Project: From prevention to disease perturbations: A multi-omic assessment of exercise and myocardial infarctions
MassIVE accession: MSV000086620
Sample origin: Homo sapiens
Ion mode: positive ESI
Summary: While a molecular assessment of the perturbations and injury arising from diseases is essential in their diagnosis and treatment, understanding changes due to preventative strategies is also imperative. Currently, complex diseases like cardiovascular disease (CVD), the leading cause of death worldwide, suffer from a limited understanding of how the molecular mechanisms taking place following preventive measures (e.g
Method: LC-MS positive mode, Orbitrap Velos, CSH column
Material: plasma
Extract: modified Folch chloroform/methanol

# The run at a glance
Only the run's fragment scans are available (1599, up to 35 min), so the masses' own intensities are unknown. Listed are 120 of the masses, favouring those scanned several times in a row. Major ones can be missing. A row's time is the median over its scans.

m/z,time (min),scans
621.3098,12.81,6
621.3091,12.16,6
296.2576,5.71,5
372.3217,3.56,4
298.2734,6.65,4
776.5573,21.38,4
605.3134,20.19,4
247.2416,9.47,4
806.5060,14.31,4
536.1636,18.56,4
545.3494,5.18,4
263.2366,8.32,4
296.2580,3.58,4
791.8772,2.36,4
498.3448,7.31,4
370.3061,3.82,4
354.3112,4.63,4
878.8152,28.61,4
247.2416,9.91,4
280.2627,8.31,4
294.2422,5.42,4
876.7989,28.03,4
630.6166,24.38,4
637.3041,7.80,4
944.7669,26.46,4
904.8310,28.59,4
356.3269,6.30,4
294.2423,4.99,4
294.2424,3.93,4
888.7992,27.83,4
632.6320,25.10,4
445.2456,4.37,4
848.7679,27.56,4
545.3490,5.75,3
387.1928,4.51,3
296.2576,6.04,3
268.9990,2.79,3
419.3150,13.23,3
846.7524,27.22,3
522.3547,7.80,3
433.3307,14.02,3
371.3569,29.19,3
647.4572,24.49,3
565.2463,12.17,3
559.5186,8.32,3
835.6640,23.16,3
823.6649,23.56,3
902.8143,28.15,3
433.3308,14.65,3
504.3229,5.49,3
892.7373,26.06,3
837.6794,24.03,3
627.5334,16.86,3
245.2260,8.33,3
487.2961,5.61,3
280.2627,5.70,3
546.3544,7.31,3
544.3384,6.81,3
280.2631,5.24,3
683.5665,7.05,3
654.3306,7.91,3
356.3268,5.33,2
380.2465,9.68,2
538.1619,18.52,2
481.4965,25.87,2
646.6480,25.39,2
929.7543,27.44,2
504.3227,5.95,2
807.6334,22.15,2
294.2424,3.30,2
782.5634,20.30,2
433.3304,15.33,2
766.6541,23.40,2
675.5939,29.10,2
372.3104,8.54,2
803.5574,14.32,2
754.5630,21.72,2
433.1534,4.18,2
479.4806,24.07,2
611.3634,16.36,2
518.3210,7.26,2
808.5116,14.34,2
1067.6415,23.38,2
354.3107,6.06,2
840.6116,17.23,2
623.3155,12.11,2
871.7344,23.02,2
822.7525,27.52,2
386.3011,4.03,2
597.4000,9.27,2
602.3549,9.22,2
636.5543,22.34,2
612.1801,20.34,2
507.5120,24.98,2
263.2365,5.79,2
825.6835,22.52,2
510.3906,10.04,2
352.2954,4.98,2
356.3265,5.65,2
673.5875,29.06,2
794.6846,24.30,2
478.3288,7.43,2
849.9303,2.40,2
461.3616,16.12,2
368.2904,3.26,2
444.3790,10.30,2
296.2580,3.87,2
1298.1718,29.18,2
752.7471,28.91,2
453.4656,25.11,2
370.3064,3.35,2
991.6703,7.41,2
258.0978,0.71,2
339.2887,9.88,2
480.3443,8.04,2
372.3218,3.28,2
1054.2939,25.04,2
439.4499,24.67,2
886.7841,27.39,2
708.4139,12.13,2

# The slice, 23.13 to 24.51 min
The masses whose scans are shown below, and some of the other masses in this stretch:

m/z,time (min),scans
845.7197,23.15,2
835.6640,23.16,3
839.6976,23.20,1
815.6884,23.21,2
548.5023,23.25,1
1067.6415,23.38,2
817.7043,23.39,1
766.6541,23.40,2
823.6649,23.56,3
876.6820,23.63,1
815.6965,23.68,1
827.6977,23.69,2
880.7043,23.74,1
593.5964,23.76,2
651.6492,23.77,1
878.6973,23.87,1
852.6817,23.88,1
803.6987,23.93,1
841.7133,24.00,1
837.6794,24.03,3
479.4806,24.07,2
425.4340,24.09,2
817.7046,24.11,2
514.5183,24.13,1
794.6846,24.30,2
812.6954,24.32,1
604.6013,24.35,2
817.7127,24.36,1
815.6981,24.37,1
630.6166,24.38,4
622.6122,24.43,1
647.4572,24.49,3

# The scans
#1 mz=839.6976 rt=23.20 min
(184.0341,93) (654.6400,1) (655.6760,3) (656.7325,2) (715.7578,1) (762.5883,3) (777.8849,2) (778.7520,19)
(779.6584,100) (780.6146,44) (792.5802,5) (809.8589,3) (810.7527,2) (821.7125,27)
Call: Tentative composition C49H96N2O6P+. A better scan would help confirm this.

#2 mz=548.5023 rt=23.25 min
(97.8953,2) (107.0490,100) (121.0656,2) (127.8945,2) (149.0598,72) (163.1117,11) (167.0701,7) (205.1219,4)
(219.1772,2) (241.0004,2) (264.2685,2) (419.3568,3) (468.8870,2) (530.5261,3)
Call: [M+NH4]+ of C35H62O3; probably Irganox 1076, CCCCCCCCCCCCCCCCCCOC(=O)CCc1cc(C(C)(C)C)c(O)c(C(C)(C)C)c1 or a near isomer.
Peak formulas, by exact mass:
107.0490: C7H7O+
149.0598: C9H9O2+
163.1117: C11H15O+
167.0701: C9H11O3+
205.1219: C13H17O2+

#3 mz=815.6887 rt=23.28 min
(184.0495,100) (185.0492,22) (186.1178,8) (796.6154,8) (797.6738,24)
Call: A weak lead: SM 42:2;O2, C47H93N2O6P, [M+H]+. What was isolated is the M+2 isotope of that ion.

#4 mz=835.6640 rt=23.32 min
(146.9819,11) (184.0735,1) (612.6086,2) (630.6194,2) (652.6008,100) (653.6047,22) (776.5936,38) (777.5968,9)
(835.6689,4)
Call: Ion C47H93N2NaO6P+, likely [M+Na]+ of C47H93N2O6P; structure open.
Peak formulas, by exact mass:
146.9819: C2H5NaO4P+
776.5936: C44H84NNaO6P+ (C3H9N lost)
835.6689: precursor

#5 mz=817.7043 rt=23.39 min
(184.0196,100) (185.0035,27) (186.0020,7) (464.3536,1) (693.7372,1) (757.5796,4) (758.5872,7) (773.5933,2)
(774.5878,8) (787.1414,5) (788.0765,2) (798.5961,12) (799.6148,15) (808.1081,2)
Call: Tentative composition C47H96N2O6P+. What was isolated is the M+2 isotope of that ion.

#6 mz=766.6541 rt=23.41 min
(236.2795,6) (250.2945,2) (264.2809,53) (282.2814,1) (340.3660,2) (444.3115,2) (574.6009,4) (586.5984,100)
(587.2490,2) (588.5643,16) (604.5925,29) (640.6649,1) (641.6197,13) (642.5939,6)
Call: Composition C46H88NO7+; not identified further. A better scan would help confirm this.

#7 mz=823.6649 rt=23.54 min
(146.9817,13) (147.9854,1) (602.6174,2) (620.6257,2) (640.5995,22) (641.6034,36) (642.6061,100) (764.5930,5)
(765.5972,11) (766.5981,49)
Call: Ion C46H93N2NaO6P+, likely [M+Na]+ of C46H93N2O6P; structure open. Likely class: Sphingolipids. A better scan would help confirm this.
Peak formulas, by exact mass:
146.9817: C2H5NaO4P+
640.5995: C41H79NNaO2+
764.5930: C43H84NNaO6P+ (C3H9N lost)

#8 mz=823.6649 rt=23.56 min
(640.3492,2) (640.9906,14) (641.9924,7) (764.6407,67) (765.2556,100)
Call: Composition C46H93N2NaO6P+; not identified further. A better scan would help confirm this. Some main peaks are unassigned, so the spectrum may be mixed.

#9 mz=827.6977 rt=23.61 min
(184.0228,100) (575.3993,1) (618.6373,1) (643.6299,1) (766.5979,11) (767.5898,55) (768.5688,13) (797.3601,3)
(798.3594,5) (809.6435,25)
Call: Tentative composition C48H96N2O6P+. A better scan would help confirm this. Some main peaks are unassigned, so the spectrum may be mixed.

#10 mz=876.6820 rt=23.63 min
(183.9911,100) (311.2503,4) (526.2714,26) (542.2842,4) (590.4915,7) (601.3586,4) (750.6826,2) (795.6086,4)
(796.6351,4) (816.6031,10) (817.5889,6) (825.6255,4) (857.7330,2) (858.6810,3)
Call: Tentative composition C52H95NO7P+. A better scan would help confirm this.
Peak formulas, by exact mass:
183.9911: C7H5O4P+•
590.4915: C33H69NO5P+
796.6351: C50H87NO4P+
816.6031: C49H85O7P+•

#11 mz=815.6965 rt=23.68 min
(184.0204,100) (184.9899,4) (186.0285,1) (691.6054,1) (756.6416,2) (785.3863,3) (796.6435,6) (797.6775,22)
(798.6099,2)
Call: Tentative composition C47H96N2O6P+. A better scan would help confirm this. Some main peaks are unassigned, so the spectrum may be mixed.

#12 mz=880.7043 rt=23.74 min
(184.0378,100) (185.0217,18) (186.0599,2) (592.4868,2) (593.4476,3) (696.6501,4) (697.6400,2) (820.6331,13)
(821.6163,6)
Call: A weak lead: PC O-44:5, C52H96NO7P, [M+H]+. What was isolated is the M+2 isotope of that ion.

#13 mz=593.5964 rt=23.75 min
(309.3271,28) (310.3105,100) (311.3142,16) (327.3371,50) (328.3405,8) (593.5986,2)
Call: [M+H]+ of C38H76N2O2; probably CCCCCCCCCCCCCCCCCC(=O)NCCNC(=O)CCCCCCCCCCCCCCCCC or a near isomer.
Peak formulas, by exact mass:
309.3271: C20H41N2+
310.3105: C20H40NO+
327.3371: C20H43N2O+
593.5986: precursor

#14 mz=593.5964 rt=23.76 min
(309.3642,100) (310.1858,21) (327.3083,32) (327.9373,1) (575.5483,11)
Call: Tentative composition C38H77N2O2+. A better scan would help confirm this. Some main peaks are unassigned, so the spectrum may be mixed.

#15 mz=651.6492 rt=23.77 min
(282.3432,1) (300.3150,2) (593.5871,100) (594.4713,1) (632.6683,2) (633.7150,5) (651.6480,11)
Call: Reads as inorganic or metal-containing ion.

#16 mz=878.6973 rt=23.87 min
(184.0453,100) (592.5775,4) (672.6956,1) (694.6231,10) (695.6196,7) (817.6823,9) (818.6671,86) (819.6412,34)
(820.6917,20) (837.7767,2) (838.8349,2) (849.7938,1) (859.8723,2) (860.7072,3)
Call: Tentative composition C52H97NO7P+. A better scan would help confirm this.

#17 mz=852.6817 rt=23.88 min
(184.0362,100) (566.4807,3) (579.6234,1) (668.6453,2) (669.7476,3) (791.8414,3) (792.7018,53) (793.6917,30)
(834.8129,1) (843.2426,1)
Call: Tentative composition C50H95NO7P+. A better scan would help confirm this.
Peak formulas, by exact mass:
184.0362: C4H11NO5P+

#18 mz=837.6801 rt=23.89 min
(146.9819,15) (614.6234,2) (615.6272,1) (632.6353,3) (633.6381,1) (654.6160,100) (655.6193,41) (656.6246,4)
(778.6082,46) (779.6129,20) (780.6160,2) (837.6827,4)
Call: Ion C47H95N2NaO6P+, likely [M+Na]+ of C47H95N2O6P; structure open.
Peak formulas, by exact mass:
146.9819: C2H5NaO4P+
778.6082: C44H86NNaO6P+ (C3H9N lost)
837.6827: precursor

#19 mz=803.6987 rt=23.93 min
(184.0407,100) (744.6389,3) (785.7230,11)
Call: Composition C46H96N2O6P+; not identified further. A better scan would help confirm this.

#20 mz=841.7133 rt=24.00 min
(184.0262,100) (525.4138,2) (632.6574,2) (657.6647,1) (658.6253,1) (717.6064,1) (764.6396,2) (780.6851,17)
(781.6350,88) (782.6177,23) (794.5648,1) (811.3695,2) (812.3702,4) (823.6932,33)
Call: Tentative composition C49H98N2O6P+. A better scan would help confirm this.

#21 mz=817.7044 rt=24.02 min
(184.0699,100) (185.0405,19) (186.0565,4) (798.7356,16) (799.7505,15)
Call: Tentative composition C47H96N2O6P+. What was isolated is the M+2 isotope of that ion.

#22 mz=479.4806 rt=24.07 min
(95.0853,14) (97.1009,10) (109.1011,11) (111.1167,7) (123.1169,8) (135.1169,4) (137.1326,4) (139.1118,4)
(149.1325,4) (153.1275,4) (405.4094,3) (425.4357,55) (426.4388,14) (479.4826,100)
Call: Tentative composition C32H63O2+.
Peak formulas, by exact mass:
95.0853: C7H11+
97.1009: C7H13+
109.1011: C8H13+
111.1167: C8H15+
123.1169: C9H15+
135.1169: C10H15+
137.1326: C10H17+
139.1118: C9H15O+
149.1325: C11H17+
153.1275: C10H17O+
405.4094: C28H53O+ (C4H10O lost)
425.4357: C28H57O2+ (C4H6 lost)
479.4826: precursor

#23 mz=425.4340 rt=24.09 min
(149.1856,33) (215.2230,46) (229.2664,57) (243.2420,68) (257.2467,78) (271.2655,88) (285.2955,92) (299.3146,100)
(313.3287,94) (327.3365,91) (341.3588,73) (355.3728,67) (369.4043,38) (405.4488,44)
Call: Tentative composition C28H57O2+. Some main peaks are unassigned, so the spectrum may be mixed.

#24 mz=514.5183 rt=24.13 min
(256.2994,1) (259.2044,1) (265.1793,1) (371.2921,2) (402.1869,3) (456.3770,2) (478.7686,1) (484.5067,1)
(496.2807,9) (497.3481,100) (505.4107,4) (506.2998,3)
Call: Tentative composition C32H68NO3+. Another ion of the same compound would help confirm this. Some main peaks are unassigned, so the spectrum may be mixed.

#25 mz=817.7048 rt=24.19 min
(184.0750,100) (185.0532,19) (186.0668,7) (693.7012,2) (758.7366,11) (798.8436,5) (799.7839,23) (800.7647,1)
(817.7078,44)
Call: Tentative composition C47H96N2O6P+. What was isolated is the M+2 isotope of that ion.

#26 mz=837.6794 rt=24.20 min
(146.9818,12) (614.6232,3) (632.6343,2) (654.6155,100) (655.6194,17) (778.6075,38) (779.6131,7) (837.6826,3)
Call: Ion C47H95N2NaO6P+, likely [M+Na]+ of C47H95N2O6P; structure open.
Peak formulas, by exact mass:
146.9818: C2H5NaO4P+
654.6155: C42H81NNaO2+
778.6075: C44H86NNaO6P+ (C3H9N lost)
837.6826: precursor

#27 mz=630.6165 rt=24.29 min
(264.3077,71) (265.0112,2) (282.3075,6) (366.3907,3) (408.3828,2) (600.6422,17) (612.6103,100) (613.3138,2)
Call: Ion C42H80NO2+, likely [M+H-H2O]+ of C42H81NO3; structure open. A better scan would help confirm this.
Peak formulas, by exact mass:
612.6103: C42H78NO+ (H2O lost)

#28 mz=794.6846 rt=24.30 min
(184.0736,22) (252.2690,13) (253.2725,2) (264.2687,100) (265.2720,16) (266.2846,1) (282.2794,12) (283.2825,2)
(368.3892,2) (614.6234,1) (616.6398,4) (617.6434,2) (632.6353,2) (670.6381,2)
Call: Ion C48H92NO7+, likely [M+H-H2O]+ of C48H93NO8; structure open.
Peak formulas, by exact mass:
252.2690: C17H34N+
264.2687: C18H34N+
282.2794: C18H36NO+
616.6398: C42H82NO+

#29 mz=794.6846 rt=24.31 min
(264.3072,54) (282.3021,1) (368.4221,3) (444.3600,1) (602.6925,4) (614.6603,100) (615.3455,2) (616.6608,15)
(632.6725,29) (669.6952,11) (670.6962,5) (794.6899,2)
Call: Likely the lipid HexCer 42:1;O2 (C48H93NO8, [M+H-H2O]+).
Peak formulas, by exact mass:
614.6603: C43H84N+
632.6725: C43H86NO+
794.6899: precursor

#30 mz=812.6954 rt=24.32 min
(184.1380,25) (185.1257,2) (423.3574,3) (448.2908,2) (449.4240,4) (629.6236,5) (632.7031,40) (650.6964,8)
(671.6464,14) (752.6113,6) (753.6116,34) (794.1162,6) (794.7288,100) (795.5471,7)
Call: Tentative composition C48H94NO8+.

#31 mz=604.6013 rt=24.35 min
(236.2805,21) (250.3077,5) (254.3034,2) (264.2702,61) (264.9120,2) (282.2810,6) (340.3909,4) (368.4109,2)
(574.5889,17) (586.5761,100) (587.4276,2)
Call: [M+H-H2O]+ of Cer 18:1;O2/22:0, C40H79NO3 (rule-based lipid annotation).

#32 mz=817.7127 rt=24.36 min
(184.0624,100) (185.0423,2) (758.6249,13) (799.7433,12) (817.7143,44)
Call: Tentative composition C47H98N2O6P+. A better scan would help confirm this.

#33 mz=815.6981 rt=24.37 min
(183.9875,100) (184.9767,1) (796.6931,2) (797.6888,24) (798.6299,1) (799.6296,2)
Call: Tentative composition C47H96N2O6P+.

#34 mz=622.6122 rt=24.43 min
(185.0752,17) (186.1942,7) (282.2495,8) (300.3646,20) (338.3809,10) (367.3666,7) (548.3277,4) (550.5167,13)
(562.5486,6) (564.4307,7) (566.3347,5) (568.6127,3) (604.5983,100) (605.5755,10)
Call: Tentative composition C40H80NO3+.

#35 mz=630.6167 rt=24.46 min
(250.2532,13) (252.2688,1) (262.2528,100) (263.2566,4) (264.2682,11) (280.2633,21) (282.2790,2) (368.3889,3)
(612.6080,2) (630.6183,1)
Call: Composition C42H80NO2+; not identified further.
Peak formulas, by exact mass:
250.2532: C17H32N+
262.2528: C18H32N+
264.2682: C18H34N+
280.2633: C18H34NO+
630.6183: precursor

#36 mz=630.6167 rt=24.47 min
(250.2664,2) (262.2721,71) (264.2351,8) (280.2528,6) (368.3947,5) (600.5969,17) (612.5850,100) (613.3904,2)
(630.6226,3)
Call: A weak lead: Cer 42:2;O2, C42H81NO3, [M+H-H2O]+. A better scan would help confirm this.
Peak formulas, by exact mass:
612.5850: C42H76O2+•
630.6226: precursor

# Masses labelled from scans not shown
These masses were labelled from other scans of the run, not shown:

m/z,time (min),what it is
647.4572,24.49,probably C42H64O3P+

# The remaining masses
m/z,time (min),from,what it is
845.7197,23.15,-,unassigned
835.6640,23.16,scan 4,probably C47H93N2O6P [M+Na]+
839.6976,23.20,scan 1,tentatively C49H96N2O6P+
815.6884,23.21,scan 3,perhaps an isotope peak of C47H94N2O6P+
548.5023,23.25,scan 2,"likely Irganox 1076 or an isomer, C35H62O3 [M+NH4]+, usually a lab contaminant"
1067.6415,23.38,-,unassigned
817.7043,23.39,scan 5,perhaps an isotope peak of C47H96N2O6P+
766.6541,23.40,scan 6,probably C46H88NO7+
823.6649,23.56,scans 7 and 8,probably C46H93N2O6P [M+Na]+
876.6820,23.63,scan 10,tentatively C52H95NO7P+
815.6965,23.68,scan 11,tentatively C47H96N2O6P+ (the spectrum may be mixed)
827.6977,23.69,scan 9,tentatively C48H96N2O6P+ (the spectrum may be mixed)
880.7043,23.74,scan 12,perhaps an isotope peak of C52H97NO7P+
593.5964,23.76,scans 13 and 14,"likely CCCCCCCCCCCCCCCCCC(=O)NCCNC(=O)CCCCCCCCCCCCCCCCC or an isomer, C38H76N2O2 [M+H]+, usually a lab contaminant"
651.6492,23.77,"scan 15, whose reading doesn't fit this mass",unassigned
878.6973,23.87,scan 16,tentatively C52H97NO7P+
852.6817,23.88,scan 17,tentatively C50H95NO7P+
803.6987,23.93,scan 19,probably C46H96N2O6P+
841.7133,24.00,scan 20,tentatively C49H98N2O6P+
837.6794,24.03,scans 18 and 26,probably C47H95N2O6P [M+Na]+
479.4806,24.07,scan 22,tentatively C32H63O2+
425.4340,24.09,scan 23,tentatively C28H57O2+ (the spectrum may be mixed)
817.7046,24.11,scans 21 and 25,perhaps an isotope peak of C47H96N2O6P+
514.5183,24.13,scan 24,tentatively C32H68NO3+ (the spectrum may be mixed)
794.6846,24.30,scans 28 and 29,"likely HexCer 42:1;O2, C48H93NO8 [M+H-H2O]+"
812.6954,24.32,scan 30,tentatively C48H94NO8+
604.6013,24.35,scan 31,"Cer 18:1;O2/22:0, C40H79NO3 [M+H-H2O]+"
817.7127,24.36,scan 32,tentatively C47H98N2O6P+
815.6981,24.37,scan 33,tentatively C47H96N2O6P+
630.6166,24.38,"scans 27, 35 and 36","tentatively Cer 42:2;O2, C42H81NO3 [M+H-H2O]+"
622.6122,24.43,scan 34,tentatively C40H80NO3+